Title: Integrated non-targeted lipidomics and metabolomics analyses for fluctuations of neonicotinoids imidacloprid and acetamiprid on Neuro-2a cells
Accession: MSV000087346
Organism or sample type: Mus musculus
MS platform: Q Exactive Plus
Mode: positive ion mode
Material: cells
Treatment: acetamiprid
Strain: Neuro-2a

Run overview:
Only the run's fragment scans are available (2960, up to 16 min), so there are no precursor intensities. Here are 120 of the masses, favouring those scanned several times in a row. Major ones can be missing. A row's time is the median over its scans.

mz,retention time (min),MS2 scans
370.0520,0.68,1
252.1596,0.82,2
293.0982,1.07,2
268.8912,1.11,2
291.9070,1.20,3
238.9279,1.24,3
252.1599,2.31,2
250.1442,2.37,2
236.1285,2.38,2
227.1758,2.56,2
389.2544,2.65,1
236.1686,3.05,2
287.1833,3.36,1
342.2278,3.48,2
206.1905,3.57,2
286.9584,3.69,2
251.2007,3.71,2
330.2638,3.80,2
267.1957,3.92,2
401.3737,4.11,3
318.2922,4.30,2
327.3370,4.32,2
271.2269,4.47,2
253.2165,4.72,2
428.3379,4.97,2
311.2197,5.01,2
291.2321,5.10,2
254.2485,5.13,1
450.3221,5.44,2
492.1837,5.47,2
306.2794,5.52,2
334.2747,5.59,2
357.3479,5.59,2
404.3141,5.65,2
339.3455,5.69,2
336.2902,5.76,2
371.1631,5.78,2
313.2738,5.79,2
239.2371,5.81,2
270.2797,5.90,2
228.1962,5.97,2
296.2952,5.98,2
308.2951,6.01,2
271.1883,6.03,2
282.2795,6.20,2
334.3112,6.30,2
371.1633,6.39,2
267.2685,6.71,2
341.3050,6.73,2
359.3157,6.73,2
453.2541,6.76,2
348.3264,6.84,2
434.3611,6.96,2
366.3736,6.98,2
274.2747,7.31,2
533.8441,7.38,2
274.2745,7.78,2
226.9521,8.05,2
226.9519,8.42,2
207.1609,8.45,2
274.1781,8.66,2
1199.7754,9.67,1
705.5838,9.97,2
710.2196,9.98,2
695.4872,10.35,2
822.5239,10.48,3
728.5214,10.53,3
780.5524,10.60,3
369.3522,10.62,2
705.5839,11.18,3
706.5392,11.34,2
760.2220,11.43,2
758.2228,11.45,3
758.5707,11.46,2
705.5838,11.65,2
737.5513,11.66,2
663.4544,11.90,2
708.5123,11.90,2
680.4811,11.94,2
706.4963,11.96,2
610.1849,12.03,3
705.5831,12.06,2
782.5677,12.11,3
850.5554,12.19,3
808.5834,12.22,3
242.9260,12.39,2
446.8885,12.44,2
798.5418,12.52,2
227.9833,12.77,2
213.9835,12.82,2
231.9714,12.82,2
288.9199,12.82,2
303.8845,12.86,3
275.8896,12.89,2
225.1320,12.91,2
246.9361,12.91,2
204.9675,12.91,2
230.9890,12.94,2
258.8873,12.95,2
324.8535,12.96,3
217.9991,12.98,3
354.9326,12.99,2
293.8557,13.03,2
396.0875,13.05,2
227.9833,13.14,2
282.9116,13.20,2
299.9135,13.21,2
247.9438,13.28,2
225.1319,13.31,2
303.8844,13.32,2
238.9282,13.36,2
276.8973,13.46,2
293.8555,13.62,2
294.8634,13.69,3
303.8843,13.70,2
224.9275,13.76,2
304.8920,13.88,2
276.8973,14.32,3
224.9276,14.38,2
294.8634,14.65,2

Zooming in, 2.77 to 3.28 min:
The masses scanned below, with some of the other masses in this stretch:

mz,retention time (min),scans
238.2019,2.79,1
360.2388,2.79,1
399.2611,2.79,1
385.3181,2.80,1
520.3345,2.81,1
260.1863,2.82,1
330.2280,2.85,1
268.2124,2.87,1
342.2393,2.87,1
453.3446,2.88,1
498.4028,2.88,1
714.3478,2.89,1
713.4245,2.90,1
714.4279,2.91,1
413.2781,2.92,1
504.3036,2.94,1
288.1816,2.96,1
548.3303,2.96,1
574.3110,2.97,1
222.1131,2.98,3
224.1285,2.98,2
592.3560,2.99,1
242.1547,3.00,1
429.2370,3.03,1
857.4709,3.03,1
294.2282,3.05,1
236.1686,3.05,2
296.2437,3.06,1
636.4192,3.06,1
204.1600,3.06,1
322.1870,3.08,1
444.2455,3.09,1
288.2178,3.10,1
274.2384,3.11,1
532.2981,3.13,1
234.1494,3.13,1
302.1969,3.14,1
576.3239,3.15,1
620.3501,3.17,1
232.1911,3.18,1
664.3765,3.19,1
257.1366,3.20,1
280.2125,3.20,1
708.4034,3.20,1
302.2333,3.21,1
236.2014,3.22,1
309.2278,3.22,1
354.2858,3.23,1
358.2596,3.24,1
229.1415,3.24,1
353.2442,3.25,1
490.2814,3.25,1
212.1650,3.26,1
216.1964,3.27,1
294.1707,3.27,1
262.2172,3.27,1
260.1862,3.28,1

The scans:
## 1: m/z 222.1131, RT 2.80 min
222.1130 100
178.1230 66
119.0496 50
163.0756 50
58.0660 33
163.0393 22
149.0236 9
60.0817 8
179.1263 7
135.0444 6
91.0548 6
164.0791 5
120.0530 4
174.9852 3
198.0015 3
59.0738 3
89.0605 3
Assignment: Ion formula C12H16NO3+; adduct and structure open.
Structure candidates for C12H16NO3 [M]+, most likely first:
C[N+](C)(C)CC(=O)c1ccc(C(=O)O)cc1 (in silico): 9%
C[N+](C)(C)C(C(=O)O)C(=O)c1ccccc1 (in silico): 7%
other: 84%
Peaks:
222.1130: precursor
178.1230: C11H16NO+ loss of CO2
163.0756: C10H11O2+ loss of C2H5NO
163.0393: C9H7O3+ loss of C3H9N
149.0236: C8H5O3+ loss of C4H11N
135.0444: C8H7O2+ loss of C4H9NO
119.0496: C8H7O+ loss of C4H9NO2
91.0548: C7H7+ loss of C5H9NO3
60.0817: C3H10N+ loss of C9H6O3
58.0660: C3H8N+ loss of C9H8O3

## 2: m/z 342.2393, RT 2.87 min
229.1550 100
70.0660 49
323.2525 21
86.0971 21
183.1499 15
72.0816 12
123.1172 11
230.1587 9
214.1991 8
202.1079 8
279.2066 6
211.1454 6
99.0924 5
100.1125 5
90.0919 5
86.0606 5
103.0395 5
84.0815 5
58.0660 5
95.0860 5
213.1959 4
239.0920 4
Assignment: C17H31N3O4, [M+H]+: diprotin A or an isomer (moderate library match). CCC(C)C(N)C(=O)N1CCCC1C(=O)NC(C(=O)O)C(C)CC.
Peaks:
229.1550: C11H21N2O3+ loss of C6H11NO
211.1454: C11H19N2O2+ loss of C6H13NO2
183.1499: C10H19N2O+ loss of C7H13NO3
86.0971: C5H12N+
84.0815: C5H10N+
72.0816: C4H10N+
70.0660: C4H8N+

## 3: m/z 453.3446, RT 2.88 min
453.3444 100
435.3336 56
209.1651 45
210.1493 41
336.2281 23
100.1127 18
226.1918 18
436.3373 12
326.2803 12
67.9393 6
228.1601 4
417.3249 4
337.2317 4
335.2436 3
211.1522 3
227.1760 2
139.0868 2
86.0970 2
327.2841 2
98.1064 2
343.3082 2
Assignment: Ion formula C24H45N4O4+; adduct and structure open.
Peaks:
453.3444: precursor
435.3336: C24H43N4O3+ loss of H2O
417.3249: C24H41N4O2+ loss of 2 H2O
336.2281: C18H30N3O3+ loss of C6H15NO
326.2803: C18H36N3O2+ loss of C6H9NO2
228.1601: C12H22NO3+
227.1760: C12H23N2O2+
226.1918: C12H24N3O+
210.1493: C12H20NO2+
209.1651: C12H21N2O+
139.0868: C7H11N2O+
100.1127: C6H14N+

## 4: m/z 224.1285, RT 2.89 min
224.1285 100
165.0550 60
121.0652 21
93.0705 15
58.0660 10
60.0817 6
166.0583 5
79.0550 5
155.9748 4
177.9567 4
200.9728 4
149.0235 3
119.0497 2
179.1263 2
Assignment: Ion formula C12H18NO3+; adduct and structure open.
Peaks:
224.1285: precursor
165.0550: C9H9O3+ loss of C3H9N
121.0652: C8H9O+ loss of C4H9NO2
93.0705: C7H9+ loss of C5H9NO3
79.0550: C6H7+ loss of C6H11NO3
60.0817: C3H10N+ loss of C9H8O3
58.0660: C3H8N+ loss of C9H10O3

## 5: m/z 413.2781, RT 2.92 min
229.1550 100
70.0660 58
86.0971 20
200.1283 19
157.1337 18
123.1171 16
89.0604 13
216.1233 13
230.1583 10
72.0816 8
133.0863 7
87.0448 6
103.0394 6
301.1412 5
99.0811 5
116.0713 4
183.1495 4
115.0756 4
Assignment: C20H37N4O5+; most likely C20H36N4O5 as [M+H]+. No structure assigned.
Peaks:
229.1550: C11H21N2O3+ loss of C9H16N2O2
216.1233: C10H18NO4+ loss of C10H19N3O
200.1283: C10H18NO3+
183.1495: C10H19N2O+
157.1337: C8H17N2O+
123.1171: C9H15+
116.0713: C5H10NO2+
103.0394: C4H7O3+
99.0811: C6H11O+
87.0448: C4H7O2+
86.0971: C5H12N+
72.0816: C4H10N+
70.0660: C4H8N+

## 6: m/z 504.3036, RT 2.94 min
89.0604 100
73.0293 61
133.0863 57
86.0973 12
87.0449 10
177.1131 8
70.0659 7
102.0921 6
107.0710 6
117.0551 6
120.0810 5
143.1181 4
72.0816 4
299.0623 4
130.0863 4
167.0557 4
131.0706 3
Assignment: C21H46NO12+; most likely C21H42O12 as [M+NH4]+. No structure assigned.
Peaks:
177.1131: C8H17O4+
133.0863: C6H13O3+
117.0551: C5H9O3+
107.0710: C4H11O3+
89.0604: C4H9O2+
87.0449: C4H7O2+
73.0293: C3H5O2+

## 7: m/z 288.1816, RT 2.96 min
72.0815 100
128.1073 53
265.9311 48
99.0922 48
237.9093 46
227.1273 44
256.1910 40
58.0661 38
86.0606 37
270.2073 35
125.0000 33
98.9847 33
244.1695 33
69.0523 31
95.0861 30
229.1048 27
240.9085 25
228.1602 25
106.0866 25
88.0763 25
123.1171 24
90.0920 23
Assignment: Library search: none. No confident formula. Mass differences fit C2H4O2 to 228.1602. Small ions: 123.1171 C9H15+, 106.0866 C4H12NO2+, 99.0922 C5H11N2+, 95.0861 C7H11+, 90.0920 C4H12NO+, 88.0763 C4H10NO+, 86.0606 C4H8NO+, 72.0815 C4H10N+, 58.0661 C3H8N+.

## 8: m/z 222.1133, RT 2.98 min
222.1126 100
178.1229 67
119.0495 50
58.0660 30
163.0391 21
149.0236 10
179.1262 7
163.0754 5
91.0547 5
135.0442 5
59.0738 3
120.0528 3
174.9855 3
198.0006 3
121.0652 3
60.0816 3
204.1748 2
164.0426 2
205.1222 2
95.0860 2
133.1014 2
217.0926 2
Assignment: Ion formula C12H16NO3+; adduct and structure open.
Structure candidates for C12H16NO3 [M]+, most likely first:
C[N+](C)(C)CC(=O)c1ccc(C(=O)O)cc1 (in silico): 9%
C[N+](C)(C)C(C(=O)O)C(=O)c1ccccc1 (in silico): 7%
other: 84%
Peaks:
222.1126: precursor
178.1229: C11H16NO+ loss of CO2
163.0754: C10H11O2+ loss of C2H5NO
163.0391: C9H7O3+ loss of C3H9N
149.0236: C8H5O3+ loss of C4H11N
135.0442: C8H7O2+ loss of C4H9NO
121.0652: C8H9O+ loss of C4H7NO2
119.0495: C8H7O+ loss of C4H9NO2
91.0547: C7H7+ loss of C5H9NO3
58.0660: C3H8N+ loss of C9H8O3

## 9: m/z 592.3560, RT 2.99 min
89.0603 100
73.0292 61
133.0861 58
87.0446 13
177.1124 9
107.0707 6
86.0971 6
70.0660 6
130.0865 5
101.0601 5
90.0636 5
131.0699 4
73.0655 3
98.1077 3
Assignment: C25H54NO14+; most likely C25H50O14 as [M+NH4]+. No structure assigned.
Structure candidates for C25H50O14 [M+NH4]+, most likely first:
O=COCCOCCOCCOCCOCCOCCOCCOCCOCCOCCOCCOCCO (in silico): 19%
COC(=O)COCCOCCOCCOCCOCCOCCOCCOCCOCCOCCOCCO: 5%
O=C(O)CCOCCOCCOCCOCCOCCOCCOCCOCCOCCOCCOCCO: 4%
other: 72%
Peaks:
177.1124: C8H17O4+
133.0861: C6H13O3+
107.0707: C4H11O3+
101.0601: C5H9O2+
89.0603: C4H9O2+
87.0446: C4H7O2+
73.0292: C3H5O2+

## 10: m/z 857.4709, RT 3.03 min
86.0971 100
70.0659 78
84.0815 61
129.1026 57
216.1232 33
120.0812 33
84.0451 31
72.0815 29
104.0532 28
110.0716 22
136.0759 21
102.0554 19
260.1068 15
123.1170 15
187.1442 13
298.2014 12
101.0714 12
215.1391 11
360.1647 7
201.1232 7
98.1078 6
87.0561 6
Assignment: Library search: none. No confident formula. Small ions: 129.1026 C6H13N2O+, 123.1170 C9H15+, 120.0812 C8H10N+, 110.0716 C5H8N3+, 102.0554 C4H8NO2+, 101.0714 C4H9N2O+, 87.0561 C3H7N2O+, 86.0971 C5H12N+, 84.0815 C5H10N+, 84.0451 C4H6NO+, 72.0815 C4H10N+, 70.0659 C4H8N+. Possible markers: 120.0812 (phenylalanine immonium), 110.0716 (histidine immonium), 86.0971 (leucine or isoleucine immonium).

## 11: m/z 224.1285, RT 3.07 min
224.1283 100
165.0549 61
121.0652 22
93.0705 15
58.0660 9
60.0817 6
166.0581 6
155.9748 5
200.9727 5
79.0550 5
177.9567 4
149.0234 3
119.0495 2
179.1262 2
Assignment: Ion formula C12H18NO3+; adduct and structure open.
Peaks:
224.1283: precursor
165.0549: C9H9O3+ loss of C3H9N
121.0652: C8H9O+ loss of C4H9NO2
93.0705: C7H9+ loss of C5H9NO3
79.0550: C6H7+ loss of C6H11NO3
60.0817: C3H10N+ loss of C9H8O3
58.0660: C3H8N+ loss of C9H10O3

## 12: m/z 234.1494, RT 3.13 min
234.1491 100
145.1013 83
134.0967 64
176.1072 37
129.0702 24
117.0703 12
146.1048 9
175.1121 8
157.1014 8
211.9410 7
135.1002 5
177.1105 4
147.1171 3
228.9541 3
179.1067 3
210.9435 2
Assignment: Ion formula C14H20NO2+; adduct and structure open.
Peaks:
234.1491: precursor
176.1072: C11H14NO+ loss of C3H6O
175.1121: C12H15O+ loss of C2H5NO
157.1014: C12H13+ loss of C2H7NO2
145.1013: C11H13+ loss of C3H7NO2
134.0967: C9H12N+ loss of C5H8O2
129.0702: C10H9+ loss of C4H11NO2
117.0703: C9H9+ loss of C5H11NO2

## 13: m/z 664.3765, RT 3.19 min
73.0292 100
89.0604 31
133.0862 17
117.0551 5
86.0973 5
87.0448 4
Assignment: C28H58NO16+; most likely C28H54O16 as [M+NH4]+. No structure assigned.
Structure candidates for C28H54O16 [M+NH4]+, most likely first:
O=C(O)CCOCCOCCOCCOCCOCCOCCOCCOCCOCCOCCOCCOCCC(=O)O: 28%
O=COCCOCCOCCOCCOCCOCCOCCOCCOCCOCCOCCOCCOCCOC=O (in silico): 6%
other: 66%
Peaks:
133.0862: C6H13O3+
117.0551: C5H9O3+
89.0604: C4H9O2+
87.0448: C4H7O2+
73.0292: C3H5O2+

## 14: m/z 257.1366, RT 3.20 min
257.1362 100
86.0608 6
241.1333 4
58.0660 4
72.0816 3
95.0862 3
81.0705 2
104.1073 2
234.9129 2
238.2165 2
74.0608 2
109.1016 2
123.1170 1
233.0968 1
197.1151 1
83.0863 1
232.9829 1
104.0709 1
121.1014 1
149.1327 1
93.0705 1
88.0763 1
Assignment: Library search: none. No confident formula. Mass differences fit C2H4O2 to 197.1151. Small ions: 149.1327 C11H17+, 123.1170 C9H15+, 121.1014 C9H13+, 104.1073 C5H14NO+, 104.0709 C4H10NO2+, 95.0862 C7H11+, 93.0705 C7H9+, 88.0763 C4H10NO+, 86.0608 C4H8NO+, 83.0863 C6H11+, 81.0705 C6H9+, 74.0608 C3H8NO+, 72.0816 C4H10N+, 58.0660 C3H8N+. Possible markers: 104.1073 (choline).

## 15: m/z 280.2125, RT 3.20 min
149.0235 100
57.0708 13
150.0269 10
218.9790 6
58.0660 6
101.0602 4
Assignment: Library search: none. No confident formula. Small ions: 58.0660 C3H8N+, 57.0708 C4H9+.

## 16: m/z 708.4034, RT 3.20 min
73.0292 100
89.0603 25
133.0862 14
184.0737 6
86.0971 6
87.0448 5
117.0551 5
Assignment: Ion formula probably C30H62NO17+. Class: Carboxylic acids and derivatives.
Structure candidates for C30H58O17 [M+NH4]+, most likely first:
O=C(O)CCOCCOCCOCCOCCOCCOCCOCCOCCOCCOCCOCCOCCOCCC(=O)O: 28%
O=COCCOCCOCCOCCOCCOCCOCCOCCOCCOCCOCCOCCOCCOCCOC=O (in silico): 6%
COC(=O)COCCOCCOCCOCCOCCOCCOCCOCCOCCOCCOCCOCCOCC(=O)OC: 3%
other: 63%
Peaks:
133.0862: C6H13O3+
117.0551: C5H9O3+
89.0603: C4H9O2+
87.0448: C4H7O2+
73.0292: C3H5O2+

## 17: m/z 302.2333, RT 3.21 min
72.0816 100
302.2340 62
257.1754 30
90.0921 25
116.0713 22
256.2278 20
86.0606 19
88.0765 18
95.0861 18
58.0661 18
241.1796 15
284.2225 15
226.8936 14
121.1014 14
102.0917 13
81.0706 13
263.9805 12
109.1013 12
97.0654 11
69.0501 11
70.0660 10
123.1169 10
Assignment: Ion formula probably C16H32NO4+.
Peaks:
302.2340: precursor
284.2225: C16H30NO3+ loss of H2O
257.1754: C14H25O4+ loss of C2H7N
256.2278: C15H30NO2+ loss of CH2O2
123.1169: C9H15+ loss of C7H17NO4
121.1014: C9H13+
116.0713: C5H10NO2+ loss of C11H22O2
109.1013: C8H13+ loss of C8H19NO4
102.0917: C5H12NO+
97.0654: C6H9O+
95.0861: C7H11+
90.0921: C4H12NO+
88.0765: C4H10NO+
86.0606: C4H8NO+
81.0706: C6H9+
72.0816: C4H10N+
70.0660: C4H8N+
58.0661: C3H8N+

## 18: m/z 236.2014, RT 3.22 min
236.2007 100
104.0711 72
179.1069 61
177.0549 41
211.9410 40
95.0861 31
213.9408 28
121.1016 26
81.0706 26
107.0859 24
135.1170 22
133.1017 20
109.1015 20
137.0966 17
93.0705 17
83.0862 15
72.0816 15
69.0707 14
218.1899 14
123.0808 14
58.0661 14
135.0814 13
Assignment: Ion formula probably C15H26NO+. This spectrum alone may not be enough to confirm it.
Peaks:
236.2007: precursor
137.0966: C9H13O+ loss of C6H13N
135.1170: C10H15+ loss of C5H11NO
135.0814: C9H11O+ loss of C6H15N
133.1017: C10H13+ loss of C5H13NO
123.0808: C8H11O+ loss of C7H15N
121.1016: C9H13+ loss of C6H13NO
109.1015: C8H13+ loss of C7H13NO
107.0859: C8H11+ loss of C7H15NO
95.0861: C7H11+ loss of C8H15NO
93.0705: C7H9+ loss of C8H17NO
83.0862: C6H11+ loss of C9H15NO
81.0706: C6H9+ loss of C9H17NO
69.0707: C5H9+ loss of C10H17NO

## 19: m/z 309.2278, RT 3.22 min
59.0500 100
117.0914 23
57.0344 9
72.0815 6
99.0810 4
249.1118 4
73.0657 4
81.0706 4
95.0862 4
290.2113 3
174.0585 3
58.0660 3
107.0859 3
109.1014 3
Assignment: C15H33O6+; most likely C15H32O6 as [M+H]+. No structure assigned. Class: Organooxygen compounds.
Structure candidates for C15H32O6 [M+H]+, most likely first:
PPG (5), CC(O)COC(C)COC(C)COC(C)COC(C)CO: 28%
CC(O)COCC(C)OC(C)COCC(C)OC(C)CO: 8%
CC(O)COC(C)COCC(C)OCC(C)OCC(C)O: 4%
OCCCOCCCOCCCOCCCOCCCO: 3%
other: 57%
Peaks:
117.0914: C6H13O2+ loss of C9H20O4
99.0810: C6H11O+
81.0706: C6H9+
73.0657: C4H9O+
59.0500: C3H7O+
57.0344: C3H5O+

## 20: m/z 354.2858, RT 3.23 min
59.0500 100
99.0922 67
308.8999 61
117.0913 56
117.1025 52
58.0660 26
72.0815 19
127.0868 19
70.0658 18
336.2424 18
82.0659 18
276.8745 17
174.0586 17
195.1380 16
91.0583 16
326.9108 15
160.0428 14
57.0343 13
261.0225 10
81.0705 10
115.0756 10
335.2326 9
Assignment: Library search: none. No confident formula. Small ions: 117.1025 C5H13N2O+, 117.0913 C6H13O2+, 115.0756 C6H11O2+, 99.0922 C5H11N2+, 82.0659 C5H8N+, 81.0705 C6H9+, 72.0815 C4H10N+, 70.0658 C4H8N+, 59.0500 C3H7O+, 58.0660 C3H8N+, 57.0343 C3H5O+. Possible markers: 70.0658 (proline immonium).

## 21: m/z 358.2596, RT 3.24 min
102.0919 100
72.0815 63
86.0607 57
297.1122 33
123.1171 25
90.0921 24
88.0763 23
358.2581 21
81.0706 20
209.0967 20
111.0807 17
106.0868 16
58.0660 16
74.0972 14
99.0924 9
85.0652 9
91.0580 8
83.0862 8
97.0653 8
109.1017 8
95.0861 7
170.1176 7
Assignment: Ion C19H36NO5+; neutral C19H35NO5, RDBE 3; structure open.
Peaks:
358.2581: precursor
170.1176: C9H16NO2+ loss of C10H20O3
123.1171: C9H15+
111.0807: C7H11O+
109.1017: C8H13+
106.0868: C4H12NO2+
102.0919: C5H12NO+
97.0653: C6H9O+
95.0861: C7H11+
90.0921: C4H12NO+
88.0763: C4H10NO+
86.0607: C4H8NO+
85.0652: C5H9O+
83.0862: C6H11+
81.0706: C6H9+
74.0972: C4H12N+
72.0815: C4H10N+
58.0660: C3H8N+

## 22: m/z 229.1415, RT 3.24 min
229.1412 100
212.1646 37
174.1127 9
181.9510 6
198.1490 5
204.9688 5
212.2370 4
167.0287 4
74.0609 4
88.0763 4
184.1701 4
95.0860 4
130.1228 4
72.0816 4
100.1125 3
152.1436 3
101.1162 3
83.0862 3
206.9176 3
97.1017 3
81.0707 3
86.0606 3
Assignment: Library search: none. No confident formula. Small ions: 152.1436 C10H18N+, 100.1125 C6H14N+, 72.0816 C4H10N+.

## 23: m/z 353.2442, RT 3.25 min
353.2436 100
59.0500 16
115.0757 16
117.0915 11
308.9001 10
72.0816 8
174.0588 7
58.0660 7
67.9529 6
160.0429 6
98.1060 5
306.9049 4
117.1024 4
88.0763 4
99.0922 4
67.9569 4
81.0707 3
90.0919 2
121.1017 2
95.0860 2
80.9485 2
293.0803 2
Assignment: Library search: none. Tentative formulas, best first: C19H33N2O4+ 0.25. Small ions: 121.1017 C9H13+, 117.1024 C5H13N2O+, 117.0915 C6H13O2+, 115.0757 C6H11O2+, 99.0922 C5H11N2+, 95.0860 C7H11+, 90.0919 C4H12NO+, 88.0763 C4H10NO+, 81.0707 C6H9+, 72.0816 C4H10N+, 59.0500 C3H7O+, 58.0660 C3H8N+.

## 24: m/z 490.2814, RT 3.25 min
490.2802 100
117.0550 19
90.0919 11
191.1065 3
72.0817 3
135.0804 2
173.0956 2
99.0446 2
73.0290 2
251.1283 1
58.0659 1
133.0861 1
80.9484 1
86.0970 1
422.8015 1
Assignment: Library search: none. No confident formula. Small ions: 117.0550 C5H9O3+, 99.0446 C5H7O2+, 90.0919 C4H12NO+, 73.0290 C3H5O2+, 72.0817 C4H10N+.

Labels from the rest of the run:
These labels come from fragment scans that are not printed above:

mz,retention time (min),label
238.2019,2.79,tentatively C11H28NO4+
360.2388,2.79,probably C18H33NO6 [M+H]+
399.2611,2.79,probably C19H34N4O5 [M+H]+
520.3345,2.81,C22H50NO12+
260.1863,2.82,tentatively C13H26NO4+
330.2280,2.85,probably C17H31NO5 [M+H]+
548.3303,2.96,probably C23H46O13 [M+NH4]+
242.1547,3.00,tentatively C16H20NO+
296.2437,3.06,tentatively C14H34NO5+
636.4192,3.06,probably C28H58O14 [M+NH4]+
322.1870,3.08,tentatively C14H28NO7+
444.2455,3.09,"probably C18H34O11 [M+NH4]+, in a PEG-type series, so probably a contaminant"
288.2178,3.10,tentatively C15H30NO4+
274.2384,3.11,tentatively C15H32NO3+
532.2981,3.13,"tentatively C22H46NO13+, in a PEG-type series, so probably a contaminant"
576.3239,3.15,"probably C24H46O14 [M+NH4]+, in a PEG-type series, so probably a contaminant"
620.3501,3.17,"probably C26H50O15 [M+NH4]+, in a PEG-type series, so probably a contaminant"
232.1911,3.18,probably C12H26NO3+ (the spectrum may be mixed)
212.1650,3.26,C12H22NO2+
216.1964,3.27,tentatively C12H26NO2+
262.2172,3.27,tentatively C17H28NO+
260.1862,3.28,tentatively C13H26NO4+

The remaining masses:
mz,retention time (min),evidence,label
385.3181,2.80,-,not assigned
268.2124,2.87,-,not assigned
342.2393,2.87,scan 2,"tentatively diprotin A or an isomer, C17H31N3O4 [M+H]+"
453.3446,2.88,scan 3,C24H45N4O4+
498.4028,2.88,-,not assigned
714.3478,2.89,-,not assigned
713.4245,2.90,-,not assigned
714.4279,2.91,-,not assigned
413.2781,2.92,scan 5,probably C20H36N4O5 [M+H]+
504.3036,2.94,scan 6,probably C21H42O12 [M+NH4]+
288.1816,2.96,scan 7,not assigned
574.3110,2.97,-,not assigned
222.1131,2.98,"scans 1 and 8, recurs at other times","C12H16NO3+ (perhaps background, or a peak's tail)"
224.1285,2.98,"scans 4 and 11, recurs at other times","C12H18NO3+ (perhaps background, or a peak's tail)"
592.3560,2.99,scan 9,probably C25H50O14 [M+NH4]+
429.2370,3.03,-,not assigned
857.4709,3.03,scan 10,not assigned
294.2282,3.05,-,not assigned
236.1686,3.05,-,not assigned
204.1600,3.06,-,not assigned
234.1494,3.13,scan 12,C14H20NO2+
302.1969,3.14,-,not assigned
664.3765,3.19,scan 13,"probably C28H54O16 [M+NH4]+, in a PEG-type series, so probably a contaminant"
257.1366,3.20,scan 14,not assigned
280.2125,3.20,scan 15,not assigned
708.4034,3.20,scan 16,"tentatively C30H62NO17+, in a PEG-type series, so probably a contaminant"
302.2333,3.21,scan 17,tentatively C16H32NO4+
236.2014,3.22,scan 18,tentatively C15H26NO+
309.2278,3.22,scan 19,probably C15H32O6 [M+H]+
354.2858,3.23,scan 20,not assigned
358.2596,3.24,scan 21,C19H36NO5+
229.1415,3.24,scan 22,not assigned
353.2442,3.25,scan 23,not assigned
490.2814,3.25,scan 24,not assigned
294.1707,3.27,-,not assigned